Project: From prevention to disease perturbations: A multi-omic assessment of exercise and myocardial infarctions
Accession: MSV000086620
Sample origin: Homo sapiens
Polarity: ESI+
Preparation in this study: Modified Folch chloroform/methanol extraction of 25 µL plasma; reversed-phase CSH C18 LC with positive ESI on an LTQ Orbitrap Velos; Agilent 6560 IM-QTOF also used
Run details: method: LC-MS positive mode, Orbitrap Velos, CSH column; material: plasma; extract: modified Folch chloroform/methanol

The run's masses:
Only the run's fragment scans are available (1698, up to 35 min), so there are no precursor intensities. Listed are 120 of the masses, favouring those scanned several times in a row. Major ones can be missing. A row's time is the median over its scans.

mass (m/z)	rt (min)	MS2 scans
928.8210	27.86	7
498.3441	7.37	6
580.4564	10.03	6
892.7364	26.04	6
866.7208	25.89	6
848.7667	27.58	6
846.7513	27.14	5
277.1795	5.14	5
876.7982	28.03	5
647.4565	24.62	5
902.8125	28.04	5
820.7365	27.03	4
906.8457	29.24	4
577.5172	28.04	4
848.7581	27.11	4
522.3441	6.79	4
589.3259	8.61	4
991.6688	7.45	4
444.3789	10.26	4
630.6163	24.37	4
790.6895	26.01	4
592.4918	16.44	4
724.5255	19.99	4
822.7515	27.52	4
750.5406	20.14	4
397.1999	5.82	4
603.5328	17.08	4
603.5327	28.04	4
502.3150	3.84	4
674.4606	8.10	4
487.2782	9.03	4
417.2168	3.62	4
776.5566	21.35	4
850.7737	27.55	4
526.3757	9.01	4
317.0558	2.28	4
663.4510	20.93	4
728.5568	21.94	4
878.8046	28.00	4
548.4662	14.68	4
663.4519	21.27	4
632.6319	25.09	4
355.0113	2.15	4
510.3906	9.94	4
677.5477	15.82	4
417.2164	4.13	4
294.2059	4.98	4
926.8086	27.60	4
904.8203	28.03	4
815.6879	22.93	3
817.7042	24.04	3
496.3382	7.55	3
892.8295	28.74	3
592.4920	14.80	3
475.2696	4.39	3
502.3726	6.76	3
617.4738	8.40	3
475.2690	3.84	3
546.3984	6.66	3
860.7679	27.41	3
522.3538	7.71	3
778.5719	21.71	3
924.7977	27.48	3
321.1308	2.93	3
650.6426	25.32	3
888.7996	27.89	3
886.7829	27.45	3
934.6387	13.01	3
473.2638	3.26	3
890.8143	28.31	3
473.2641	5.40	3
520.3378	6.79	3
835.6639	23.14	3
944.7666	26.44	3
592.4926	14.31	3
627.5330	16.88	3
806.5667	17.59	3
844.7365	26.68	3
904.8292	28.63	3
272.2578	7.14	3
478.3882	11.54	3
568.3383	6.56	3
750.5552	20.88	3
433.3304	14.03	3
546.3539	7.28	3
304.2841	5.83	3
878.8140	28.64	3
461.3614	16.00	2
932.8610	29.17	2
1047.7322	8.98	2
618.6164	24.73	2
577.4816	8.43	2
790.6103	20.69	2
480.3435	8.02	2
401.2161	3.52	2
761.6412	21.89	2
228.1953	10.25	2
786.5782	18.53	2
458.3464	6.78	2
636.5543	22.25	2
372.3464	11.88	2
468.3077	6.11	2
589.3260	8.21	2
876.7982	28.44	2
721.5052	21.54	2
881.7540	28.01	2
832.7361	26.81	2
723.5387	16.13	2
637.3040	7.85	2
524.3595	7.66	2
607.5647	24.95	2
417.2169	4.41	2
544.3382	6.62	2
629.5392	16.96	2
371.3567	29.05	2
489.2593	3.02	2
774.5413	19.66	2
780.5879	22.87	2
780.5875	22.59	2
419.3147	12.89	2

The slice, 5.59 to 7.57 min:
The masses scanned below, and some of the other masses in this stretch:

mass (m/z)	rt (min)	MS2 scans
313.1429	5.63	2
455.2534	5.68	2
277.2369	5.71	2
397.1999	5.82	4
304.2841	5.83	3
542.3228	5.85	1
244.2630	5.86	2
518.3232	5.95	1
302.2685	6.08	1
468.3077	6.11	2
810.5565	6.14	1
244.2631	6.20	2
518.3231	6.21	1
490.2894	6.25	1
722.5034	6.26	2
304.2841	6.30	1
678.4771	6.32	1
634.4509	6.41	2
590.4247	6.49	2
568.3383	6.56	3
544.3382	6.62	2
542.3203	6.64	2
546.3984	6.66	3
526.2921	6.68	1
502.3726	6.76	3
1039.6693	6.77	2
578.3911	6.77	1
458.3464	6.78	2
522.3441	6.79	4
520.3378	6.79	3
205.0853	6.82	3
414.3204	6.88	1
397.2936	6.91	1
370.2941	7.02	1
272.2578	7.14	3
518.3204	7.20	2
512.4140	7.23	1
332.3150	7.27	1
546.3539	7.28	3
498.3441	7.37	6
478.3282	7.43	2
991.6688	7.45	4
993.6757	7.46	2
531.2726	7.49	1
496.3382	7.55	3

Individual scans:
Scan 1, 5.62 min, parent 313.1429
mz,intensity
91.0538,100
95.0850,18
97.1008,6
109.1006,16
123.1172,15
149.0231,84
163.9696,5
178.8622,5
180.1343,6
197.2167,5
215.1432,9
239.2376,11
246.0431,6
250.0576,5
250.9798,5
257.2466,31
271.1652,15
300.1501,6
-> [M+H]+ of C19H20O4; a weak lead is Benzyl butyl phthalate, CCCCOC(=O)c1ccccc1C(=O)OCc1ccccc1 or something close to it. Estimated probability 0.51. Class: Benzene and substituted derivatives.

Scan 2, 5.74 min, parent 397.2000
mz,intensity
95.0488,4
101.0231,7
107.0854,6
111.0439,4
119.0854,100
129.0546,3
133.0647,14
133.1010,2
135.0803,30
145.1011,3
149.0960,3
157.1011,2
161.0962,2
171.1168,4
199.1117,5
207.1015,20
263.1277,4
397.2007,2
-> Assigned ions: 207.1015 C12H15O3+, 135.0803 C9H11O+, 133.0647 C9H9O+, 119.0854 C9H11+. Likely formula C24H28O5 ([M+H]+, ion C24H29O5+). Estimated probability 0.71.

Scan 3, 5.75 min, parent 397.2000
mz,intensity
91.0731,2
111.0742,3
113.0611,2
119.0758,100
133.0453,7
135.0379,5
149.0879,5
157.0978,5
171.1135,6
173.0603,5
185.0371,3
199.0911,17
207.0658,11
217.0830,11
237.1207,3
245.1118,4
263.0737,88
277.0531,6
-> Ion formula probably C24H29O5+. A better scan would help confirm this. Some main peaks are unassigned, so the spectrum may be mixed.

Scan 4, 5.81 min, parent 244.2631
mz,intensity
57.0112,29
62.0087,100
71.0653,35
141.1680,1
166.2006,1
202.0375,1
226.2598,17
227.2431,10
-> Ion formula probably C15H34NO+. Some main peaks are unassigned, so the spectrum may be mixed.

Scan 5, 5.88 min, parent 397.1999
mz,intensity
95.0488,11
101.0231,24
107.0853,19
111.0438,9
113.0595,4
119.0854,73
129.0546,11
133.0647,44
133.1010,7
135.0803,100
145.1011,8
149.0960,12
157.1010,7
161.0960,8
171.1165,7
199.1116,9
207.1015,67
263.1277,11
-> Fragments: 207.1015 C12H15O3+, 135.0803 C9H11O+, 119.0854 C9H11+. Ion formula probably C24H29O5+. Estimated probability 0.58.
Ranked candidates for C24H30O6 [M+H-H2O]+:
Dimethyldibenzylidene sorbitol, Cc1ccc(C2OC3COC(c4ccc(C)c(C)c4)OC3C(C(O)CO)O2)cc1C, p=0.10
Cc1cc(C)cc(C2OC3COC(c4cc(C)cc(C)c4)OC3C(C(O)CO)O2)c1, p=0.03
other, p=0.87

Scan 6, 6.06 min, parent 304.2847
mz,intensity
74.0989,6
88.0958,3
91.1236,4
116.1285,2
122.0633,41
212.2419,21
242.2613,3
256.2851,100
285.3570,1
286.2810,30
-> Ion formula probably C17H38NO3+. A better scan would help confirm this.

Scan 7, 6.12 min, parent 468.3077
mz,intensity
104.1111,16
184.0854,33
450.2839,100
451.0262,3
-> Ion formula probably C22H47NO7P+. Some main peaks are unassigned, so the spectrum may be mixed.

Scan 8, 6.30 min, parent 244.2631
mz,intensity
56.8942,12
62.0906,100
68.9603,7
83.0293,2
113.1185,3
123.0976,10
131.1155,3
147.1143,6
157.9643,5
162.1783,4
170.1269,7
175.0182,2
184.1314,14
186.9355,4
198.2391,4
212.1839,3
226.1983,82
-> Ion formula probably C15H34NO+. A better scan would help confirm this. Some main peaks are unassigned, so the spectrum may be mixed.

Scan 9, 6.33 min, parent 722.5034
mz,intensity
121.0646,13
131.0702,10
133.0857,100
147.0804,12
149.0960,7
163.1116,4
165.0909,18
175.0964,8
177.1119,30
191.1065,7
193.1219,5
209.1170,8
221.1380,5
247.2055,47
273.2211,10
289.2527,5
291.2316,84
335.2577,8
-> [M+NH4]+ of C37H68O12; a weak lead is CCCCCCCCCc1ccc(OCCOCCOCCOCCOCCOCCOCCOCCOCCOCCOCCO)cc1 or something close to it. Estimated probability 0.53. Class: Phenol ethers.
Ranked candidates for C37H68O12 [M+NH4]+:
CCCCCCCCCc1ccc(OCCOCCOCCOCCOCCOCCOCCOCCOCCOCCOCCO)cc1, p=0.39
CCCCCCC(C)(C)c1ccc(OCCOCCOCCOCCOCCOCCOCCOCCOCCOCCOCCO)cc1, p=0.05
CCC(C)CCC(CC)c1ccc(OCCOCCOCCOCCOCCOCCOCCOCCOCCOCCOCCO)cc1, p=0.05
CCCCCC(C)(CC)c1ccc(OCCOCCOCCOCCOCCOCCOCCOCCOCCOCCOCCO)cc1, p=0.04
other, p=0.47

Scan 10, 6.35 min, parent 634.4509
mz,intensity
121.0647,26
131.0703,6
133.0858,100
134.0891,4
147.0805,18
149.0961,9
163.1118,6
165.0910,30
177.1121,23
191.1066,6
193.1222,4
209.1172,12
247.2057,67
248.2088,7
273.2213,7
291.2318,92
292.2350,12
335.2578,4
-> Tentatively Nonoxynol-9, CCCCCCCCCc1ccc(OCCOCCOCCOCCOCCOCCOCCOCCOCCO)cc1 (C33H60O10, [M+NH4]+). Estimated probability 0.53. Class: Phenol ethers.
Ranked candidates for C33H60O10 [M+NH4]+:
Nonoxynol-9, CCCCCCCCCc1ccc(OCCOCCOCCOCCOCCOCCOCCOCCOCCO)cc1, p=0.53
CCC(C)CCC(CC)c1ccc(OCCOCCOCCOCCOCCOCCOCCOCCOCCO)cc1, p=0.07
CCC(C)CC(C)(CC)c1ccc(OCCOCCOCCOCCOCCOCCOCCOCCOCCO)cc1, p=0.06
CCCCCCC(C)(C)c1ccc(OCCOCCOCCOCCOCCOCCOCCOCCOCCO)cc1, p=0.05
other, p=0.29

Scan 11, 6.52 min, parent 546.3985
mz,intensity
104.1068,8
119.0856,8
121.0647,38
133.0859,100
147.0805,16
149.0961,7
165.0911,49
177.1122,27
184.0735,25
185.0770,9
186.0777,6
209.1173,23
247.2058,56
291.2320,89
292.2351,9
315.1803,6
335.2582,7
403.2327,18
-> Assigned product ions: 291.2320 C19H31O2+, 247.2058 C17H27O+, 165.0911 C10H13O2+. [M+NH4]+ of C29H52O8; a weak lead is CCCCCCCCCc1ccc(OCCOCCOCCOCCOCCOCCOCCO)cc1 or something close to it. Estimated probability 0.51.
Ranked candidates for C29H52O8 [M+NH4]+:
CCCCCCCCCc1ccc(OCCOCCOCCOCCOCCOCCOCCO)cc1, p=0.21
CCCCCCC(C)(C)c1ccc(OCCOCCOCCOCCOCCOCCOCCO)cc1, p=0.17
other, p=0.62

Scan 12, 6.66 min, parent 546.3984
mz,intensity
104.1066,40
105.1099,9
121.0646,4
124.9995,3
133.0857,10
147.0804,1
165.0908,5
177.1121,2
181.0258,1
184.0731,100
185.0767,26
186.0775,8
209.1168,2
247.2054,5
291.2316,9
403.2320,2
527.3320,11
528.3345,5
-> Fragments with one fitting formula: 133.0857 C6H13O3+, 104.1066 C5H14NO+. Commonly read as 104.1066 (choline), though other structures fit. No formula scored well. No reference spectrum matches.

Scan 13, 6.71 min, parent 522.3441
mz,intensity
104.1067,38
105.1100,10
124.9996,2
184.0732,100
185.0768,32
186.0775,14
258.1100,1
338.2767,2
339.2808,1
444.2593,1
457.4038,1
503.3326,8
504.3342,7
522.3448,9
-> Tentatively the lipid LPC 18:2 (C26H50NO7P, [M+H]+). The selected precursor is its M+2 isotope peak. Estimated probability 0.65.

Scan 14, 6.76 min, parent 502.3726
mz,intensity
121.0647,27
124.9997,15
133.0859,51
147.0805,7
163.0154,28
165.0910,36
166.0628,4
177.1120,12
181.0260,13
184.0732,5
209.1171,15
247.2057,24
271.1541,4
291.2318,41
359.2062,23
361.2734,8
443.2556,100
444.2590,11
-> Ion formula probably C27H52NO7+.

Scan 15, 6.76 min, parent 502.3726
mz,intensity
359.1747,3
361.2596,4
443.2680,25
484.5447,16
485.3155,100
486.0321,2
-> Composition C27H52NO7+; not identified further. A better scan would help confirm this. Some main peaks are unassigned, so the spectrum may be mixed.

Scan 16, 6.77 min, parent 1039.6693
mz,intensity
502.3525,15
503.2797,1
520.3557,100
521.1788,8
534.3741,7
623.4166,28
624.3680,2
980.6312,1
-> Ion formula probably C52H101N2O14P2+. A better scan would help confirm this. Some main peaks are unassigned, so the spectrum may be mixed.

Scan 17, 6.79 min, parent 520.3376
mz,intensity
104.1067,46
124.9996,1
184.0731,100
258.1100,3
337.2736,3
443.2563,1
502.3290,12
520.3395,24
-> lysophosphatidylcholine; LPC 18:2; C26H50NO7P; [M+H]+. Double-bond position and branching are not determined.

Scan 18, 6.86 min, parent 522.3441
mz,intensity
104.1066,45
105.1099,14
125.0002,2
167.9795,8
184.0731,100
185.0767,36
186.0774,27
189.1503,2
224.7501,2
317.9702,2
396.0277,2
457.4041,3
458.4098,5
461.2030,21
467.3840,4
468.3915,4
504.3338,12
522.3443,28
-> Mass differences fit H2O to 504.3338. Fragments with one fitting formula: 104.1066 C5H14NO+. Commonly read as 104.1066 (choline), though other structures fit. No formula scored well. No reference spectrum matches.

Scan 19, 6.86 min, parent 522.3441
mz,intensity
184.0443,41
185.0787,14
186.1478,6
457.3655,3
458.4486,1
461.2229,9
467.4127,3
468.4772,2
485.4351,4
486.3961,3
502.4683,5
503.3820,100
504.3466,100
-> Ion formula probably C26H51NO7P+. The selected precursor is its M+2 isotope peak.

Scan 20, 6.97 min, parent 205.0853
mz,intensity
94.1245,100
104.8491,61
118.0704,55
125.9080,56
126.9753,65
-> Ion formula probably C12H13O3+.

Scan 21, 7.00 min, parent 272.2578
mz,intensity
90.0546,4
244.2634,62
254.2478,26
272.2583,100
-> Mass differences fit H2O to 254.2478, CO to 244.2634. Likely formula C16H33NO2 ([M+H]+, ion C16H34NO2+). Estimated probability 0.84.

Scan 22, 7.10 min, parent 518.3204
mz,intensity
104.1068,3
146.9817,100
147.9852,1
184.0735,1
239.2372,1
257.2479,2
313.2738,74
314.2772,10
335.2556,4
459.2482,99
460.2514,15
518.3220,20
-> Mass differences fit C3H9N to 459.2482. Tentatively the lipid LPC 16:0 (C24H50NO7P, [M+Na]+). Estimated probability 0.64.

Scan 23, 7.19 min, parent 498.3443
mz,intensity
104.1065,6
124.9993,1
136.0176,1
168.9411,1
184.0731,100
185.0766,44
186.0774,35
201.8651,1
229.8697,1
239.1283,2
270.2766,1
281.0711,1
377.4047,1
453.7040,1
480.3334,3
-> Ion formula probably C24H51NO7P+. The selected precursor is its M+2 isotope peak. Estimated probability 0.70.

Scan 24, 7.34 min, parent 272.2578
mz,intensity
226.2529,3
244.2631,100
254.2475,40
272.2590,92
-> Mass differences fit H2O to 254.2475, CO to 244.2631. Likely formula C16H33NO2 ([M+H]+, ion C16H34NO2+). Estimated probability 0.84.

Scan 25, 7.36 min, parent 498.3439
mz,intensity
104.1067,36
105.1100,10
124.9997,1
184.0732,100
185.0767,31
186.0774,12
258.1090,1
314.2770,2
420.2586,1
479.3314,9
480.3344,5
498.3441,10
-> Ion formula probably C24H51NO7P+. The selected precursor is its M+2 isotope peak. Estimated probability 0.79.

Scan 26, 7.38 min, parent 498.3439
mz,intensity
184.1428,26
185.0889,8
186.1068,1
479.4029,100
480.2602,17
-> Ion formula probably C24H51NO7P+. The selected precursor is its M+2 isotope peak.

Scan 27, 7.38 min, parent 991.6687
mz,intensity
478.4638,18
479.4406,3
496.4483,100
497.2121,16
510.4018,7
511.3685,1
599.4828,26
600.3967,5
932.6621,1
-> Composition C48H101N2O14P2+; not identified further. A better scan would help confirm this. Estimated probability 0.96.

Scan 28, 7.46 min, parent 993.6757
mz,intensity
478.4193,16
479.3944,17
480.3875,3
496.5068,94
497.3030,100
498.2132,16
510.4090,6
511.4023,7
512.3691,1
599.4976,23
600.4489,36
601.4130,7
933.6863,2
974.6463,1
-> Ion formula probably C48H101N2O14P2+. The selected precursor is its M+2 isotope peak. Estimated probability 0.89.

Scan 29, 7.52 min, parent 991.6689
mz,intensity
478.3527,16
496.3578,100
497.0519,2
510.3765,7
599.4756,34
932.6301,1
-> Composition C48H101N2O14P2+; not identified further. A better scan would help confirm this. Estimated probability 0.96.

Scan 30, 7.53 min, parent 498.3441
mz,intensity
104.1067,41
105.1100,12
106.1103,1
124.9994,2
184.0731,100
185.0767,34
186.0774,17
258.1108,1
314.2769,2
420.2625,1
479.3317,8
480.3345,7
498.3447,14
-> Ion formula probably C24H51NO7P+. The selected precursor is its M+2 isotope peak. Estimated probability 0.81.

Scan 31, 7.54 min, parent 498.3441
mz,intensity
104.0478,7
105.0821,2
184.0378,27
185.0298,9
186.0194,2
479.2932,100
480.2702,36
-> Ion formula probably C24H51NO7P+. The selected precursor is its M+2 isotope peak.

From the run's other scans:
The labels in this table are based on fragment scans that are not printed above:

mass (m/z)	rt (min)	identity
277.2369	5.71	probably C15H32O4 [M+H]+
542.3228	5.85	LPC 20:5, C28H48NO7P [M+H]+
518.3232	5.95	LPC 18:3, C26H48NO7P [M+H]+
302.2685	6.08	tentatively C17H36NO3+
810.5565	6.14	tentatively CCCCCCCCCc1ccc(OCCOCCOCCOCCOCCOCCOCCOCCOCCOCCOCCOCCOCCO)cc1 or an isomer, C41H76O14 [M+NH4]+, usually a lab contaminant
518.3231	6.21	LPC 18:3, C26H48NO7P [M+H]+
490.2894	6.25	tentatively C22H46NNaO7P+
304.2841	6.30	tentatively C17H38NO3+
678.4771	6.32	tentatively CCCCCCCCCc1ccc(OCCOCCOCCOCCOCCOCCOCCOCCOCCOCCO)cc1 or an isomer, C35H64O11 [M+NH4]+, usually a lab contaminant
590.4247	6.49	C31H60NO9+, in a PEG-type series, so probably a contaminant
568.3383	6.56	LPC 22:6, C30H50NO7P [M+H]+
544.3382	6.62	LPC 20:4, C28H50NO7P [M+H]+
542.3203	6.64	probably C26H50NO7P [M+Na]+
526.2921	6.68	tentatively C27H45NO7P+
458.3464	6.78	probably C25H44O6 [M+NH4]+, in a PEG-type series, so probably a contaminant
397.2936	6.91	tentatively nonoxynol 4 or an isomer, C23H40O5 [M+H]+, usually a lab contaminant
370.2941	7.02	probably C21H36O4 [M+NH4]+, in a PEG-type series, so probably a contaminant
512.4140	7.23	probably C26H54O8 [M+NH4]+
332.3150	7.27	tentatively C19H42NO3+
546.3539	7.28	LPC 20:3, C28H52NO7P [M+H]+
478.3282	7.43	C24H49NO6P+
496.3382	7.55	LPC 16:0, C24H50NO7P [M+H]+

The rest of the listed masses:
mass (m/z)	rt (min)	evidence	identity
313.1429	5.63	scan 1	tentatively Benzyl butyl phthalate or an isomer, C19H20O4 [M+H]+, usually a lab contaminant
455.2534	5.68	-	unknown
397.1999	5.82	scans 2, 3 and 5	probably C24H28O5 [M+H]+
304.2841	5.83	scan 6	tentatively C17H38NO3+
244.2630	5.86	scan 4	tentatively C15H34NO+ (the spectrum may be mixed)
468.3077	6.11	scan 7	tentatively C22H47NO7P+ (the spectrum may be mixed)
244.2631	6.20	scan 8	tentatively C15H34NO+ (the spectrum may be mixed)
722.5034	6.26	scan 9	tentatively CCCCCCCCCc1ccc(OCCOCCOCCOCCOCCOCCOCCOCCOCCOCCOCCO)cc1 or an isomer, C37H68O12 [M+NH4]+, usually a lab contaminant
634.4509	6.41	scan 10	tentatively Nonoxynol-9, C33H60O10 [M+NH4]+, usually a lab contaminant
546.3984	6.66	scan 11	tentatively CCCCCCCCCc1ccc(OCCOCCOCCOCCOCCOCCOCCO)cc1 or an isomer, C29H52O8 [M+NH4]+, usually a lab contaminant
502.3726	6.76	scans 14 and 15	tentatively C27H52NO7+, in a PEG-type series, so probably a contaminant
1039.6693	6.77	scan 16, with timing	probably [2M+H]+ of the molecule that gives 520.3378 (LPC 18:2)
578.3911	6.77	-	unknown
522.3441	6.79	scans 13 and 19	perhaps an isotope peak of C26H51NO7P+
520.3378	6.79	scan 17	LPC 18:2, C26H50NO7P [M+H]+
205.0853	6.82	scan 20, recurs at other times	tentatively C12H13O3+ (perhaps background, or a peak's tail)
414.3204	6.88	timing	probably [M+NH4]+ of the molecule that gives 397.2936 (tentatively nonoxynol 4 or an isomer), usually a lab contaminant
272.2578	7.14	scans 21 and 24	probably C16H33NO2 [M+H]+
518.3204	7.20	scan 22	tentatively LPC 16:0, C24H50NO7P [M+Na]+
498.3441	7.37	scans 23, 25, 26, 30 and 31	perhaps an isotope peak of C24H51NO7P+
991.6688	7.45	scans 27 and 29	probably C48H101N2O14P2+
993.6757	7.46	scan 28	perhaps an isotope peak of C48H101N2O14P2+
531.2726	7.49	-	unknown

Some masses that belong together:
- At 6.79 min, 2 masses probably come from one molecule, LPC 18:2 (C26H50NO7P): 520.3378 [M+H]+ and 1039.6693 [2M+H]+.
- At 6.91 min, 2 masses probably come from one molecule, tentatively nonoxynol 4 or an isomer (C23H40O5), usually a lab contaminant: 397.2936 [M+H]+ and 414.3204 [M+NH4]+.